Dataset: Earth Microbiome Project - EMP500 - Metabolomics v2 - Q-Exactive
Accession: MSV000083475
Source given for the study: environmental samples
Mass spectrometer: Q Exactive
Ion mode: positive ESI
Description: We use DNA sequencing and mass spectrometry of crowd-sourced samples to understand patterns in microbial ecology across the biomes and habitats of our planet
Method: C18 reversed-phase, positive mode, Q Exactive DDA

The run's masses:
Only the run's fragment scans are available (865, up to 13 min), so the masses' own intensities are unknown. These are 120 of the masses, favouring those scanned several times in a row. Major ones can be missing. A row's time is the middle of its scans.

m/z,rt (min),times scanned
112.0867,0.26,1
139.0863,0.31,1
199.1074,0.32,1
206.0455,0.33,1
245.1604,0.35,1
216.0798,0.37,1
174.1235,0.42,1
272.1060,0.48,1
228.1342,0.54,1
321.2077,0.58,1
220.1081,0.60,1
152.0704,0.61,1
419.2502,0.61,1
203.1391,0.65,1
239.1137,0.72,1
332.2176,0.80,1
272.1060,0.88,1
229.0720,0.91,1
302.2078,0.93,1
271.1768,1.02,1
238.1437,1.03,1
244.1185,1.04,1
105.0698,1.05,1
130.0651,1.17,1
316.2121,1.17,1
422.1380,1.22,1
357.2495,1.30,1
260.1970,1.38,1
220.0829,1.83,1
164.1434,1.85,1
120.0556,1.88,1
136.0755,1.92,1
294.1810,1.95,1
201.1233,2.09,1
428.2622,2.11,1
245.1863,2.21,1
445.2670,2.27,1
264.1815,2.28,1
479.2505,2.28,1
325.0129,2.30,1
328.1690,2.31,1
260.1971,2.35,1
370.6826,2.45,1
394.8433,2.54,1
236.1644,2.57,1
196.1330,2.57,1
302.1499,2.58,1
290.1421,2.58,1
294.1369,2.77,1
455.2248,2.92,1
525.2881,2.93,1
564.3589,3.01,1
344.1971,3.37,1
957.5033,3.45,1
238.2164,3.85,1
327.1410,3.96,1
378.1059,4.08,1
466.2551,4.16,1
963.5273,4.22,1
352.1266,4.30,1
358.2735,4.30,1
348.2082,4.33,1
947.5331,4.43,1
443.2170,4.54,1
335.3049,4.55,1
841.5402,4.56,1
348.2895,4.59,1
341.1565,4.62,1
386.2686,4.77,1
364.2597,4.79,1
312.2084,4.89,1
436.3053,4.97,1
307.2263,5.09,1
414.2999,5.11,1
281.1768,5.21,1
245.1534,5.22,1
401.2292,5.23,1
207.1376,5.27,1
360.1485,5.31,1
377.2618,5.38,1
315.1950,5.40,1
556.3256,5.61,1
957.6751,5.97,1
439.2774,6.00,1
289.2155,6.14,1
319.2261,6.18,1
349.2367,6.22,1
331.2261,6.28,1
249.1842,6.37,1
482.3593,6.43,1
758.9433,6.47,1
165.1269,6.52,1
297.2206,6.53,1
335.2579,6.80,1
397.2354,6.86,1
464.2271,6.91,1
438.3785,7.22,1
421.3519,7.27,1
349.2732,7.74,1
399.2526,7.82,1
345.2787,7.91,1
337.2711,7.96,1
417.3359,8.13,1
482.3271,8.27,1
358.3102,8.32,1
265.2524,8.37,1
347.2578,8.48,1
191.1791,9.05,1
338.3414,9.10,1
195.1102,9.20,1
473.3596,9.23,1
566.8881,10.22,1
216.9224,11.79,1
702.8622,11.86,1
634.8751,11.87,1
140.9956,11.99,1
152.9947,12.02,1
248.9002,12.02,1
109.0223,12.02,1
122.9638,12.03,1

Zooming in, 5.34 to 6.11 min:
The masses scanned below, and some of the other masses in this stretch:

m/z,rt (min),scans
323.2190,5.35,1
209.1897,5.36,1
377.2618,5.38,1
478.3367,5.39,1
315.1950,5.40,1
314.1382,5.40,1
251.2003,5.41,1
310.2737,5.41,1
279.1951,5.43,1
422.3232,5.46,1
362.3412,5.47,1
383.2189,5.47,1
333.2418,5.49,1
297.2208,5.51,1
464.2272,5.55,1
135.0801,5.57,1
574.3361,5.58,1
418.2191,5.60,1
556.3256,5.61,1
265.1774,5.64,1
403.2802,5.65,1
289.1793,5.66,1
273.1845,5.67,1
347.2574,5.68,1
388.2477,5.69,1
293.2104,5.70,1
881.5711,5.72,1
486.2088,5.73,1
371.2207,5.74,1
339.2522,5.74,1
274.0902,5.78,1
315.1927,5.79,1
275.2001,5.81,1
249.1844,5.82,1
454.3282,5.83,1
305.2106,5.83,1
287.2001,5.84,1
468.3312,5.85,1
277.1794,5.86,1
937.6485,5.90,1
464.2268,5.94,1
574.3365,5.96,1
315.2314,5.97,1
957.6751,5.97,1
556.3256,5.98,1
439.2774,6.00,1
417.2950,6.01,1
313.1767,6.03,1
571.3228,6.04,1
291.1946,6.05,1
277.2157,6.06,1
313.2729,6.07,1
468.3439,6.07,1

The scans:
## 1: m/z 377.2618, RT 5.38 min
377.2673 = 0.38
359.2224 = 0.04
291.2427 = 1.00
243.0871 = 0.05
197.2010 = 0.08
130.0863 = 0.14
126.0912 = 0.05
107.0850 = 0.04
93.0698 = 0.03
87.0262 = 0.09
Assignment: Ranked ion formulas (unconfirmed): C22H37N2OS+ 0.28. By mass alone: 130.0863 C6H12NO2+, 126.0912 C7H12NO+.

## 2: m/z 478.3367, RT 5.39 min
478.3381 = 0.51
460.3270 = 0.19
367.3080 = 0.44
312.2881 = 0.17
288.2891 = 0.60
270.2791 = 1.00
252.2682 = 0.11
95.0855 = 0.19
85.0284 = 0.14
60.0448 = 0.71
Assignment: The ion is C24H48NO8+. (p = 0.92).
Assigned peaks:
- m/z 478.3381 C24H48NO8+ (precursor)
- m/z 460.3270 C24H46NO7+ loss of H2O
- m/z 312.2881 C19H38NO2+
- m/z 288.2891 C17H38NO2+
- m/z 270.2791 C17H36NO+
- m/z 252.2682 C17H34N+
- m/z 95.0855 C7H11+
- m/z 85.0284 C4H5O2+
- m/z 60.0448 C2H6NO+

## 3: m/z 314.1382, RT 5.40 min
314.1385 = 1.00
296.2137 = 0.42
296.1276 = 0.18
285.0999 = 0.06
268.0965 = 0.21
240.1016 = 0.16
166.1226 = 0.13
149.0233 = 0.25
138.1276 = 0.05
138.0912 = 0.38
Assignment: The ion is C18H20NO4+. (p = 1.00). Likely class: Benzene and substituted derivatives.
Assigned peaks:
- m/z 314.1385 C18H20NO4+ (precursor)
- m/z 296.1276 C18H18NO3+ loss of H2O
- m/z 285.0999 C16H15NO4+•
- m/z 268.0965 C16H14NO3+ loss of C2H6O
- m/z 240.1016 C15H14NO2+ loss of C3H6O2
- m/z 166.1226 C10H16NO+
- m/z 149.0233 C8H5O3+
- m/z 138.0912 C8H12NO+

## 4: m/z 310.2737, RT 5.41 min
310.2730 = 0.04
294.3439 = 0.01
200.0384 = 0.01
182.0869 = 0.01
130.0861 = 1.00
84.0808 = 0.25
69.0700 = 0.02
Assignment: The ion is C19H36NO2+. (p = 0.98).
Assigned peaks:
- m/z 310.2730 C19H36NO2+ (precursor)
- m/z 130.0861 C6H12NO2+
- m/z 84.0808 C5H10N+

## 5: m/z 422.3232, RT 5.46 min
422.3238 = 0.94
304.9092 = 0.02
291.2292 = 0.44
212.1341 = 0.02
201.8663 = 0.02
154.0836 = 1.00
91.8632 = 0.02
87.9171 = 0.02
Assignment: Tentative composition C23H45NNaO4+. (p = 0.69).
Assigned peaks:
- m/z 422.3238 C23H45NNaO4+ (precursor)
- m/z 291.2292 C17H32NaO2+
- m/z 154.0836 C6H13NNaO2+
Ranked candidates for C23H45NO4 [M+Na]+:
- 8-[4-(dimethylamino)butanoyloxy]heptadecanoic acid, CCCCCCCCCC(CCCCCCC(=O)O)OC(=O)CCCN(C)C 11%
- something else 89%

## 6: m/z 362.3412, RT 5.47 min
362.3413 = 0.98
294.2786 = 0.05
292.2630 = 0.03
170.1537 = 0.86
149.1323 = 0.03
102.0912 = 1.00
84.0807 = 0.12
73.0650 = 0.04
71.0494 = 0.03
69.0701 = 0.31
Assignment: Tentative composition C24H44NO+. (p = 0.68).
Assigned peaks:
- m/z 362.3413 C24H44NO+ (precursor)
- m/z 294.2786 C19H36NO+ loss of C5H8
- m/z 170.1537 C10H20NO+
- m/z 69.0701 C5H9+

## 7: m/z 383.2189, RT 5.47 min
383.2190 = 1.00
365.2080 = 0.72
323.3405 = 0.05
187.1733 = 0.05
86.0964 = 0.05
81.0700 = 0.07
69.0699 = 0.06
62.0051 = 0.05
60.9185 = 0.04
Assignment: Tentatively Iloprost, CC#CCC(C)C(O)C=CC1C(O)CC2CC(=CCCCC(=O)O)CC21 (C22H32O4, [M+Na]+). This scan alone may not settle the call. (p = 0.63).
Assigned peaks:
- m/z 383.2190 C22H32NaO4+ (precursor)
- m/z 365.2080 C22H30NaO3+ loss of H2O
- m/z 81.0700 C6H9+
- m/z 69.0699 C5H9+
Ranked candidates for C22H32O4 [M+Na]+:
- Iloprost, CC#CCC(C)C(O)C=CC1C(O)CC2CC(=CCCCC(=O)O)CC21 63%
- O=C(O)CCCC=C1CC2CC(O)C(C#CC(O)C3CCCCC3)C2C1 10%
- CC#CCC(C)CC=C(O)C1C(O)CC2C=C(CCCCC(=O)O)CC21 4%
- O=C(O)CCCC=C1CC2C1CCC(O)C2C#CCC1(O)CCCCC1 4%
- something else 19%

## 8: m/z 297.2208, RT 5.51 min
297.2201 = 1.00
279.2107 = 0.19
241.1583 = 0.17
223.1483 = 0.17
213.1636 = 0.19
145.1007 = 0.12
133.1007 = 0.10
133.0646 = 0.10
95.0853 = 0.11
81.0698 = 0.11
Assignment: The ion is C21H29O+. (p = 1.00).
Assigned peaks:
- m/z 297.2201 C21H29O+ (precursor)
- m/z 279.2107 C21H27+ loss of H2O
- m/z 241.1583 C17H21O+ loss of C4H8
- m/z 223.1483 C17H19+ loss of C4H10O
- m/z 213.1636 C16H21+ loss of C5H8O
- m/z 145.1007 C11H13+
- m/z 133.1007 C10H13+
- m/z 133.0646 C9H9O+
- m/z 95.0853 C7H11+
- m/z 81.0698 C6H9+

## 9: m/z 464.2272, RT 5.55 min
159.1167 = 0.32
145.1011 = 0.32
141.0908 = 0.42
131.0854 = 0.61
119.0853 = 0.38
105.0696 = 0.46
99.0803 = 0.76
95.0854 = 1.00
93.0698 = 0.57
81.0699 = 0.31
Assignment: Ranked ion formulas (unconfirmed): C24H34NO8+ 0.84. If right, neutral C24H30O8, [M+NH4]+. Under C24H34NO8+: fragment formulas: 159.1167 C12H15+, 145.1011 C11H13+, 141.0908 C8H13O2+, 131.0854 C10H11+, 119.0853 C9H11+, 105.0696 C8H9+, 99.0803 C6H11O+, 95.0854 C7H11+, 93.0698 C7H9+, 81.0699 C6H9+.

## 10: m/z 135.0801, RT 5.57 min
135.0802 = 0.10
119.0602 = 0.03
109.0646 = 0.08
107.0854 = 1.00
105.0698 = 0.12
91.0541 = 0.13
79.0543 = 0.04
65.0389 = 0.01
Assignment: C9H11O+; most likely C9H10O as [M+H]+. No structure assigned. (p = 0.88). Likely class: Benzene and substituted derivatives.
Assigned peaks:
- m/z 135.0802 C9H11O+ (precursor)
- m/z 109.0646 C7H9O+ loss of C2H2
- m/z 107.0854 C8H11+ loss of CO
- m/z 105.0698 C8H9+ loss of CH2O
- m/z 91.0541 C7H7+ loss of C2H4O
- m/z 79.0543 C6H7+ loss of C3H4O
Ranked candidates for C9H10O [M+H]+:
- 3,4-Dimethylbenzaldehyde, Cc1ccc(C=O)cc1C 15%
- 2,4-Dimethylbenzaldehyde, Cc1ccc(C=O)c(C)c1 7%
- 3,5-Dimethylbenzaldehyde, Cc1cc(C)cc(C=O)c1 4%
- something else 74%

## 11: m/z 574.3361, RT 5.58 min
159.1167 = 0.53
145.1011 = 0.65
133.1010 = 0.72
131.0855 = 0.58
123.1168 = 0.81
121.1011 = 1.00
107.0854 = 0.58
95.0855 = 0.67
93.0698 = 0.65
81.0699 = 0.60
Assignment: Tentative composition C32H48NO8+. (p = 0.53).
Assigned peaks:
- m/z 159.1167 C12H15+
- m/z 145.1011 C11H13+
- m/z 133.1010 C10H13+
- m/z 131.0855 C10H11+
- m/z 123.1168 C9H15+
- m/z 121.1011 C9H13+
- m/z 107.0854 C8H11+
- m/z 95.0855 C7H11+
- m/z 93.0698 C7H9+
- m/z 81.0699 C6H9+

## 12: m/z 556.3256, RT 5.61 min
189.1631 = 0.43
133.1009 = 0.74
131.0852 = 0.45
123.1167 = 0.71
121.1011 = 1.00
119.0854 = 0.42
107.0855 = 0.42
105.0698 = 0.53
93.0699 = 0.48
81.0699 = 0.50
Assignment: Ranked ion formulas (unconfirmed): C32H46NO7+ 0.68. Under C32H46NO7+: assigned ions: 189.1631 C14H21+, 133.1009 C10H13+, 131.0852 C10H11+, 123.1167 C9H15+, 121.1011 C9H13+, 119.0854 C9H11+, 107.0855 C8H11+, 105.0698 C8H9+, 93.0699 C7H9+, 81.0699 C6H9+.

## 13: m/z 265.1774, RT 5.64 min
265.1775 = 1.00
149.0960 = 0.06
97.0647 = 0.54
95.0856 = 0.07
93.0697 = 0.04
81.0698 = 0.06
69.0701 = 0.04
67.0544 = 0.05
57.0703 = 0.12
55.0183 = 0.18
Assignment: Ranked ion formulas (unconfirmed): C14H26NaO3+ 0.11. By mass alone: 97.0647 C6H9O+, 95.0856 C7H11+, 81.0698 C6H9+, 69.0701 C5H9+, 67.0544 C5H7+, 57.0703 C4H9+, 55.0183 C3H3O+.

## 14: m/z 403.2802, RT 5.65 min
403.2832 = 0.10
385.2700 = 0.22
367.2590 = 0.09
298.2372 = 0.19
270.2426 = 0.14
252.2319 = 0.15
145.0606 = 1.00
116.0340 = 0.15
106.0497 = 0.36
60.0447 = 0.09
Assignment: C20H39N2O6+; most likely C20H38N2O6 as [M+H]+. No structure assigned. (p = 0.99). Likely class: Carboxylic acids and derivatives.
Assigned peaks:
- m/z 403.2832 C20H39N2O6+ (precursor)
- m/z 385.2700 C20H37N2O5+ loss of H2O
- m/z 367.2590 C20H35N2O4+ loss of 2 H2O
- m/z 298.2372 C17H32NO3+
- m/z 270.2426 C16H32NO2+
- m/z 252.2319 C16H30NO+
- m/z 145.0606 C5H9N2O3+
- m/z 116.0340 C4H6NO3+
- m/z 106.0497 C3H8NO3+
- m/z 60.0447 C2H6NO+
Ranked candidates for C20H38N2O6 [M+H]+:
- CC(C)CCCCCCCCCC(O)CC(=O)NCC(=O)NC(CO)C(=O)O (in silico) 12%
- CCCCCCCCCCCCC(O)CC(=O)NCC(=O)NC(CO)C(=O)O (in silico) 6%
- something else 82%

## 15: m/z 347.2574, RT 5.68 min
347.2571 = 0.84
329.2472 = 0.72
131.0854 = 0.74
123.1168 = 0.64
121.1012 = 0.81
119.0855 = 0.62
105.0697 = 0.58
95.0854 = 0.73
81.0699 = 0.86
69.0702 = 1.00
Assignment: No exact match. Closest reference: FA 18:4 ([M+H]+ 277.2162), shifted by +70.0419 (+C4H6O). Ion C22H35O3+, neutral C22H34O3. The link is tentative.
Assigned peaks:
- m/z 347.2571 C22H35O3+ (precursor)
- m/z 329.2472 C22H33O2+ loss of H2O
- m/z 131.0854 C10H11+
- m/z 123.1168 C9H15+
- m/z 121.1012 C9H13+
- m/z 119.0855 C9H11+
- m/z 105.0697 C8H9+
- m/z 95.0854 C7H11+
- m/z 81.0699 C6H9+
- m/z 69.0702 C5H9+

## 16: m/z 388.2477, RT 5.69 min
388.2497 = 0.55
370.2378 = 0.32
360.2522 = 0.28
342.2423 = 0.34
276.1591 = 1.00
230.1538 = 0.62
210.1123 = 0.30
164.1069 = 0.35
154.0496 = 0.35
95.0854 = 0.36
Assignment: The ion is C23H34NO4+. (p = 0.99).
Assigned peaks:
- m/z 388.2497 C23H34NO4+ (precursor)
- m/z 370.2378 C23H32NO3+ loss of H2O
- m/z 360.2522 C22H34NO3+ loss of CO
- m/z 342.2423 C22H32NO2+ loss of CH2O2
- m/z 276.1591 C16H22NO3+
- m/z 230.1538 C15H20NO+
- m/z 210.1123 C11H16NO3+
- m/z 164.1069 C10H14NO+
- m/z 154.0496 C7H8NO3+
- m/z 95.0854 C7H11+
Ranked candidates for C23H35NO5 [M+H-H2O]+:
- ircinialactam C, CC(=CCCC1=CCN(CC(=O)O)C1=O)CCC=C(C)CCCC(C)CC(=O)O 18%
- CC(=CCCC1=CC(=O)N(CC(=O)O)C1)CCC=C(C)CCCC(C)CC(=O)O 5%
- something else 77%

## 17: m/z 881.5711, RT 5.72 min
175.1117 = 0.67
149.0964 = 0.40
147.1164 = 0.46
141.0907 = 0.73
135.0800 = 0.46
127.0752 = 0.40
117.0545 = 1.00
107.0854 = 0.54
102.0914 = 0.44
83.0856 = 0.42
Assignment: By mass alone: 149.0964 C10H13O+, 147.1164 C11H15+, 141.0907 C8H13O2+, 127.0752 C7H11O2+, 117.0545 C5H9O3+, 107.0854 C8H11+, 102.0914 C5H12NO+, 83.0856 C6H11+.

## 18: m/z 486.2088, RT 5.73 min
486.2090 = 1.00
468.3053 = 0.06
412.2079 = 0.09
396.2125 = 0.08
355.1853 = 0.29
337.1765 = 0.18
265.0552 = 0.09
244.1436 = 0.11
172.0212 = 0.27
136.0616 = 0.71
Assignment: Ranked ion formulas (unconfirmed): C22H28N7O6+ 0.09. Losses from the precursor: C2H2O3 to 412.2079. By mass alone: 136.0616 C5H6N5+. Possible markers: 136.0616 (protonated adenine).

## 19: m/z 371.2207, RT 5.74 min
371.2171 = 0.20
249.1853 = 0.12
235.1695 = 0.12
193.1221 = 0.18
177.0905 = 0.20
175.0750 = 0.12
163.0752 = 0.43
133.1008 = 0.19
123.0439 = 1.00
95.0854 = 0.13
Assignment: Tentative composition C23H31O4+. (p = 0.70).
Assigned peaks:
- m/z 371.2171 C23H31O4+ (precursor)
- m/z 249.1853 C16H25O2+
- m/z 235.1695 C15H23O2+
- m/z 193.1221 C12H17O2+
- m/z 177.0905 C11H13O2+
- m/z 175.0750 C11H11O2+
- m/z 163.0752 C10H11O2+
- m/z 133.1008 C10H13+
- m/z 123.0439 C7H7O2+
- m/z 95.0854 C7H11+

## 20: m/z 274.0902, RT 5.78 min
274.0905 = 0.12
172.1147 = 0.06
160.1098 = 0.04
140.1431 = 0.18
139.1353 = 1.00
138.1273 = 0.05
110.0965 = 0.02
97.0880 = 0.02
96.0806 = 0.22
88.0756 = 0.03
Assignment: By mass alone: 96.0806 C6H10N+.

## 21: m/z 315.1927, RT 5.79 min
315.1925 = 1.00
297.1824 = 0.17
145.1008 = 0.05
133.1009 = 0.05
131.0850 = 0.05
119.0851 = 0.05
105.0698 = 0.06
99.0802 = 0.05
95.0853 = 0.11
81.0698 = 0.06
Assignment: Tentative composition C18H28NaO3+. (p = 0.55).
Assigned peaks:
- m/z 315.1925 C18H28NaO3+ (precursor)
- m/z 297.1824 C18H26NaO2+ loss of H2O
- m/z 145.1008 C11H13+
- m/z 133.1009 C10H13+
- m/z 131.0850 C10H11+
- m/z 119.0851 C9H11+
- m/z 105.0698 C8H9+
- m/z 99.0802 C6H11O+
- m/z 95.0853 C7H11+
- m/z 81.0698 C6H9+

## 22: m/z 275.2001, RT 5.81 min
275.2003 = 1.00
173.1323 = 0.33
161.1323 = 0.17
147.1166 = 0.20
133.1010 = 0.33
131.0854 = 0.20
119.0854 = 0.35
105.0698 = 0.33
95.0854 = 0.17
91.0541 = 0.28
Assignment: The ion is C18H27O2+. (p = 1.00). Likely class: Fatty Acyls.
Assigned peaks:
- m/z 275.2003 C18H27O2+ (precursor)
- m/z 173.1323 C13H17+
- m/z 161.1323 C12H17+
- m/z 147.1166 C11H15+
- m/z 133.1010 C10H13+
- m/z 131.0854 C10H11+
- m/z 119.0854 C9H11+
- m/z 105.0698 C8H9+
- m/z 95.0854 C7H11+
- m/z 91.0541 C7H7+

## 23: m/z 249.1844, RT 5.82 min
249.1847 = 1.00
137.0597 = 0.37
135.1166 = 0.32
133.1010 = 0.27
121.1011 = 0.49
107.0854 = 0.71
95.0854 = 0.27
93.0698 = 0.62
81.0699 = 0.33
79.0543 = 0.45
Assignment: The ion is C16H25O2+. (p = 1.00).
Assigned peaks:
- m/z 249.1847 C16H25O2+ (precursor)
- m/z 137.0597 C8H9O2+
- m/z 135.1166 C10H15+
- m/z 133.1010 C10H13+
- m/z 121.1011 C9H13+
- m/z 107.0854 C8H11+
- m/z 95.0854 C7H11+
- m/z 93.0698 C7H9+
- m/z 81.0699 C6H9+
- m/z 79.0543 C6H7+

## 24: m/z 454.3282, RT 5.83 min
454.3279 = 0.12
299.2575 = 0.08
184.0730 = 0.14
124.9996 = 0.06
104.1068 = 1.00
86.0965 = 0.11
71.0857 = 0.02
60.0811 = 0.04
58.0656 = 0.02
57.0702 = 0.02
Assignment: Probably LPC O-14:0, C22H48NO6P, as [M+H]+. (p = 0.80).
Assigned peaks:
- m/z 454.3279 C22H49NO6P+ (precursor)
- m/z 299.2575 C18H35O3+
- m/z 184.0730 C5H15NO4P+
- m/z 124.9996 C2H6O4P+
- m/z 104.1068 C5H14NO+
- m/z 86.0965 C5H12N+
- m/z 60.0811 C3H10N+

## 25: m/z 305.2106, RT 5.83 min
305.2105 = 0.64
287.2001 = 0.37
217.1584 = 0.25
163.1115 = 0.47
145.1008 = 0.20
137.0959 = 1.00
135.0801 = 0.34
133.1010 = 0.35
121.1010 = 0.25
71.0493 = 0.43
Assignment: The ion is C19H29O3+. (p = 1.00).
Assigned peaks:
- m/z 305.2105 C19H29O3+ (precursor)
- m/z 287.2001 C19H27O2+ loss of H2O
- m/z 217.1584 C15H21O+ loss of C4H8O2
- m/z 163.1115 C11H15O+
- m/z 145.1008 C11H13+
- m/z 137.0959 C9H13O+
- m/z 135.0801 C9H11O+
- m/z 133.1010 C10H13+
- m/z 121.1010 C9H13+
- m/z 71.0493 C4H7O+

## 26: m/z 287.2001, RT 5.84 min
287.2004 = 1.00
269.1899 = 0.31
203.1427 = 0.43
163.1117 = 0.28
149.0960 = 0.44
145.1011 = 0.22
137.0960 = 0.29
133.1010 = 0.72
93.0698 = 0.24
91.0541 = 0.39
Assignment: The ion is C19H27O2+. (p = 1.00).
Assigned peaks:
- m/z 287.2004 C19H27O2+ (precursor)
- m/z 269.1899 C19H25O+ loss of H2O
- m/z 203.1427 C14H19O+ loss of C5H8O
- m/z 163.1117 C11H15O+
- m/z 149.0960 C10H13O+
- m/z 145.1011 C11H13+
- m/z 137.0960 C9H13O+
- m/z 133.1010 C10H13+
- m/z 93.0698 C7H9+
- m/z 91.0541 C7H7+

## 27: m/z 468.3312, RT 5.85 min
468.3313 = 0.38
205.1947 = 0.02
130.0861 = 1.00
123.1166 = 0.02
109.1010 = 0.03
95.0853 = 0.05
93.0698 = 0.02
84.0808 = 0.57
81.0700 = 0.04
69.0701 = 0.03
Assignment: Tentative composition C26H46NO6+. (p = 0.53).
Assigned peaks:
- m/z 468.3313 C26H46NO6+ (precursor)
- m/z 130.0861 C6H12NO2+
- m/z 95.0853 C7H11+
- m/z 84.0808 C5H10N+
- m/z 81.0700 C6H9+

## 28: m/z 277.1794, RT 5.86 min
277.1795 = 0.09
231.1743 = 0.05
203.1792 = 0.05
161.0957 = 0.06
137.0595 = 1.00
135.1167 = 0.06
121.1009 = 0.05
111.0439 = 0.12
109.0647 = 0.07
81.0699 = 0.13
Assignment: The ion is C17H25O3+. (p = 1.00).
Assigned peaks:
- m/z 277.1795 C17H25O3+ (precursor)
- m/z 231.1743 C16H23O+ loss of CH2O2
- m/z 203.1792 C15H23+ loss of C2H2O3
- m/z 161.0957 C11H13O+
- m/z 137.0595 C8H9O2+
- m/z 135.1167 C10H15+
- m/z 121.1009 C9H13+
- m/z 111.0439 C6H7O2+
- m/z 109.0647 C7H9O+
- m/z 81.0699 C6H9+

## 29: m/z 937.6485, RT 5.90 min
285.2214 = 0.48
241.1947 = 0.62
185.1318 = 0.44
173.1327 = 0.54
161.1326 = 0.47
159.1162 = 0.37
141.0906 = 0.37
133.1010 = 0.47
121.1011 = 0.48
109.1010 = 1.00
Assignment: By mass alone: 173.1327 C13H17+, 161.1326 C12H17+, 159.1162 C12H15+, 133.1010 C10H13+, 121.1011 C9H13+, 109.1010 C8H13+.

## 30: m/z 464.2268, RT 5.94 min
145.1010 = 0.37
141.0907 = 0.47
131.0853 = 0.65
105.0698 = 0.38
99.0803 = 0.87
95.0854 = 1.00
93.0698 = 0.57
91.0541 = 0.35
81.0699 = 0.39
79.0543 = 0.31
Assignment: Ranked ion formulas (unconfirmed): C24H34NO8+ 0.73. If right, neutral C24H30O8, [M+NH4]+. Under C24H34NO8+: peaks explained: 145.1010 C11H13+, 141.0907 C8H13O2+, 131.0853 C10H11+, 105.0698 C8H9+, 99.0803 C6H11O+, 95.0854 C7H11+, 93.0698 C7H9+, 91.0541 C7H7+, 81.0699 C6H9+, 79.0543 C6H7+.

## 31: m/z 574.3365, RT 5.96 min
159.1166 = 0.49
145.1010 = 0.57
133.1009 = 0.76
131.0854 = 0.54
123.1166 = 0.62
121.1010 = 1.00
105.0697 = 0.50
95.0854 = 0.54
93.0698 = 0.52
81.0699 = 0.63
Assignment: Tentative composition C32H48NO8+. (p = 0.53).
Assigned peaks:
- m/z 159.1166 C12H15+
- m/z 145.1010 C11H13+
- m/z 133.1009 C10H13+
- m/z 131.0854 C10H11+
- m/z 123.1166 C9H15+
- m/z 121.1010 C9H13+
- m/z 105.0697 C8H9+
- m/z 95.0854 C7H11+
- m/z 93.0698 C7H9+
- m/z 81.0699 C6H9+

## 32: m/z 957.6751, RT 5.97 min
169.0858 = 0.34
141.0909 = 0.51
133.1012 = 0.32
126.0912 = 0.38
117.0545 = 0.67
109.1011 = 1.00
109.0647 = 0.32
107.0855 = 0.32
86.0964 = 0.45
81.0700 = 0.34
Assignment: By mass alone: 141.0909 C8H13O2+, 133.1012 C10H13+, 126.0912 C7H12NO+, 117.0545 C5H9O3+, 109.1011 C8H13+, 109.0647 C7H9O+, 107.0855 C8H11+, 86.0964 C5H12N+, 81.0700 C6H9+. Possible markers: 86.0964 (leucine or isoleucine immonium).

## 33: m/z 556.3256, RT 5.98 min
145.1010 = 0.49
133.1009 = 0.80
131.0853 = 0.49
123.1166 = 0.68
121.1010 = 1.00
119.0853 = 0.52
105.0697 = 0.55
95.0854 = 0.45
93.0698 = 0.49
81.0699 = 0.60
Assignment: Ranked ion formulas (unconfirmed): C32H46NO7+ 0.69. Under C32H46NO7+: peaks explained: 145.1010 C11H13+, 133.1009 C10H13+, 131.0853 C10H11+, 123.1166 C9H15+, 121.1010 C9H13+, 119.0853 C9H11+, 105.0697 C8H9+, 95.0854 C7H11+, 93.0698 C7H9+, 81.0699 C6H9+.

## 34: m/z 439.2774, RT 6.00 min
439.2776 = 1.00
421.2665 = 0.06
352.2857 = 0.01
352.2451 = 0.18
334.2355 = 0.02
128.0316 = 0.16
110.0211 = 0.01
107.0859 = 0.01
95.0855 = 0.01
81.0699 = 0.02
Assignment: C21H40N2NaO6+; most likely C21H40N2O6 as [M+Na]+. No structure assigned. (p = 0.97). Likely class: Carboxylic acids and derivatives.
Assigned peaks:
- m/z 439.2776 C21H40N2NaO6+ (precursor)
- m/z 421.2665 C21H38N2NaO5+ loss of H2O
- m/z 352.2857 C21H38NO3+ loss of H2NNaO3
- m/z 352.2451 C18H35NNaO4+ loss of C3H5NO2
- m/z 334.2355 C18H33NNaO3+
- m/z 128.0316 C3H7NNaO3+
- m/z 110.0211 C3H5NNaO2+
- m/z 107.0859 C8H11+
- m/z 95.0855 C7H11+
- m/z 81.0699 C6H9+
Ranked candidates for C21H40N2O6 [M+Na]+:
- CCCCCCCCCCCCCC(O)CC(=O)NCC(=O)NC(CO)C(=O)O (in silico) 7%
- CC(C)CCCCCCCCCCC(O)CC(=O)NCC(=O)NC(CO)C(=O)O (in silico) 5%
- something else 88%

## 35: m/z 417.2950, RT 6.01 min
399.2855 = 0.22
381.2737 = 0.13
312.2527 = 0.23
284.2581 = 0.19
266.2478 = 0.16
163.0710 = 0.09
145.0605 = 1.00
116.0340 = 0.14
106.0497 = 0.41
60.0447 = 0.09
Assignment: Comes out with scan 34, and the two masses fit one molecule, C21H40N2O6, as [M+Na]+ there and [M+H]+ here. So this ion is probably C21H41N2O6+.
Assigned peaks:
- m/z 399.2855 C21H39N2O5+ loss of H2O
- m/z 381.2737 C21H37N2O4+ loss of 2 H2O
- m/z 312.2527 C18H34NO3+
- m/z 284.2581 C17H34NO2+
- m/z 266.2478 C17H32NO+
- m/z 163.0710 C5H11N2O4+
- m/z 145.0605 C5H9N2O3+
- m/z 116.0340 C4H6NO3+
- m/z 106.0497 C3H8NO3+
- m/z 60.0447 C2H6NO+
Ranked candidates for C21H40N2O6 [M+H]+:
- CCCCCCCCCCCCCC(O)CC(=O)NCC(=O)NC(CO)C(=O)O (in silico) 15%
- CC(C)CCCCCCCCCCC(O)CC(=O)NCC(=O)NC(CO)C(=O)O (in silico) 6%
- something else 79%

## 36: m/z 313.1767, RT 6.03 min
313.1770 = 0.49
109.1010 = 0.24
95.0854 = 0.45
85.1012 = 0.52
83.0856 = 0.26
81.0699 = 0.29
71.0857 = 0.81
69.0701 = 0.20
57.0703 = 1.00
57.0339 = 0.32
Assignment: Tentative composition C18H26NaO3+. This ion alone may not settle the call. (p = 0.53).
Assigned peaks:
- m/z 313.1770 C18H26NaO3+ (precursor)
- m/z 109.1010 C8H13+
- m/z 95.0854 C7H11+
- m/z 85.1012 C6H13+
- m/z 83.0856 C6H11+
- m/z 81.0699 C6H9+
- m/z 71.0857 C5H11+
- m/z 69.0701 C5H9+
- m/z 57.0703 C4H9+
- m/z 57.0339 C3H5O+

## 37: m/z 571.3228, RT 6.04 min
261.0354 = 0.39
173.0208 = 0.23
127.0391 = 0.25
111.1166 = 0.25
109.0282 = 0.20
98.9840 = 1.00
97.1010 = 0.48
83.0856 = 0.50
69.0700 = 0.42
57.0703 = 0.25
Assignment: Tentative composition C26H52O11P+. (p = 0.63).
Assigned peaks:
- m/z 173.0208 C3H10O6P+
- m/z 127.0391 C6H7O3+
- m/z 111.1166 C8H15+
- m/z 109.0282 C6H5O2+
- m/z 98.9840 H4O4P+
- m/z 97.1010 C7H13+
- m/z 83.0856 C6H11+
- m/z 69.0700 C5H9+
- m/z 57.0703 C4H9+

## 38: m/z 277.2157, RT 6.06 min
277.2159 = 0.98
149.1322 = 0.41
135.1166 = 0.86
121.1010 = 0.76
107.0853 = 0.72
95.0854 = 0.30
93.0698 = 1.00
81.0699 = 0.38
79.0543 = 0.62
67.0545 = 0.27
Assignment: C18H30O3, seen as [M+H-H2O]+: FA 18:3;O.
Assigned peaks:
- m/z 277.2159 C18H29O2+ (precursor)
- m/z 149.1322 C11H17+
- m/z 135.1166 C10H15+
- m/z 121.1010 C9H13+
- m/z 107.0853 C8H11+
- m/z 95.0854 C7H11+
- m/z 93.0698 C7H9+
- m/z 81.0699 C6H9+
- m/z 79.0543 C6H7+
- m/z 67.0545 C5H7+

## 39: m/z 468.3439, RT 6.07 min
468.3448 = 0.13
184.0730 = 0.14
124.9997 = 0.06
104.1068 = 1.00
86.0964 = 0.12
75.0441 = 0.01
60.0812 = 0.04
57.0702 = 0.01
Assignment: Probably LPC O-15:0, C23H50NO6P, as [M+H]+. (p = 0.83).
Assigned peaks:
- m/z 468.3448 C23H51NO6P+ (precursor)
- m/z 184.0730 C5H15NO4P+
- m/z 124.9997 C2H6O4P+
- m/z 104.1068 C5H14NO+
- m/z 86.0964 C5H12N+

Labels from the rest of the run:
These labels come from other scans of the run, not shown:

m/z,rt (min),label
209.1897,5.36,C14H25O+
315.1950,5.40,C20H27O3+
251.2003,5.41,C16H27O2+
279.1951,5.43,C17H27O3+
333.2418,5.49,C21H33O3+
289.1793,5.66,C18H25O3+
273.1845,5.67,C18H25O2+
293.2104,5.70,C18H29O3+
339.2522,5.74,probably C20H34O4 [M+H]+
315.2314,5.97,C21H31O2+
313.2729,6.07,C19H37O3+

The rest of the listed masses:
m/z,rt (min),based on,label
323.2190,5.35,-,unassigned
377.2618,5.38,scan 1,unassigned
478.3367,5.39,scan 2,C24H48NO8+
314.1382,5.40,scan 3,C18H20NO4+
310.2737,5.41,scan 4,C19H36NO2+
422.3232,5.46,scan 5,tentatively C23H45NNaO4+
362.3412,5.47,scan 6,tentatively C24H44NO+
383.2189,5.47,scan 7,"tentatively Iloprost, C22H32O4 [M+Na]+"
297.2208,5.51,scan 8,C21H29O+
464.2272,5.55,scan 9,unassigned
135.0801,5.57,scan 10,probably C9H10O [M+H]+
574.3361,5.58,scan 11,tentatively C32H48NO8+
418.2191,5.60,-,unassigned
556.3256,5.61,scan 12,unassigned
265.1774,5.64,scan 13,unassigned
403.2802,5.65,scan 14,probably C20H38N2O6 [M+H]+
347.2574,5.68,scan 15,probably C22H34O3 [M+H]+
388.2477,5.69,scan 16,C23H34NO4+
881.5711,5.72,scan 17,unassigned
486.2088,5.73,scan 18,unassigned
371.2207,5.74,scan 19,tentatively C23H31O4+
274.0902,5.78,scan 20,unassigned
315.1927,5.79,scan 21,tentatively C18H28NaO3+
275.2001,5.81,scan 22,C18H27O2+
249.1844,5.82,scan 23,C16H25O2+
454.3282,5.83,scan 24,"likely LPC O-14:0, C22H48NO6P [M+H]+"
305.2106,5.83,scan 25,C19H29O3+
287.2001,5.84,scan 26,C19H27O2+
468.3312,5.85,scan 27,tentatively C26H46NO6+
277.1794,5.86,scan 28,C17H25O3+
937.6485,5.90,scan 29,unassigned
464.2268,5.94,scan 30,unassigned
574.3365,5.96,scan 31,tentatively C32H48NO8+
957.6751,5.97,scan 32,unassigned
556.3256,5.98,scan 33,unassigned
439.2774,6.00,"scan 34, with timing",probably [M+Na]+ of the molecule that gives 417.2950 (C21H40N2O6)
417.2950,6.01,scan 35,probably C21H40N2O6 [M+H]+
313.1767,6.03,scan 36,tentatively C18H26NaO3+
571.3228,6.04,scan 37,tentatively C26H52O11P+
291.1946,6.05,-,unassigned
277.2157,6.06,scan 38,"putatively FA 18:3;O, C18H30O3 [M+H-H2O]+"
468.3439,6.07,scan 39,"likely LPC O-15:0, C23H50NO6P [M+H]+"

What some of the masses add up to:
- At 6.01 min, 2 masses probably come from one molecule, C21H40N2O6: 417.2950 [M+H]+ and 439.2774 [M+Na]+.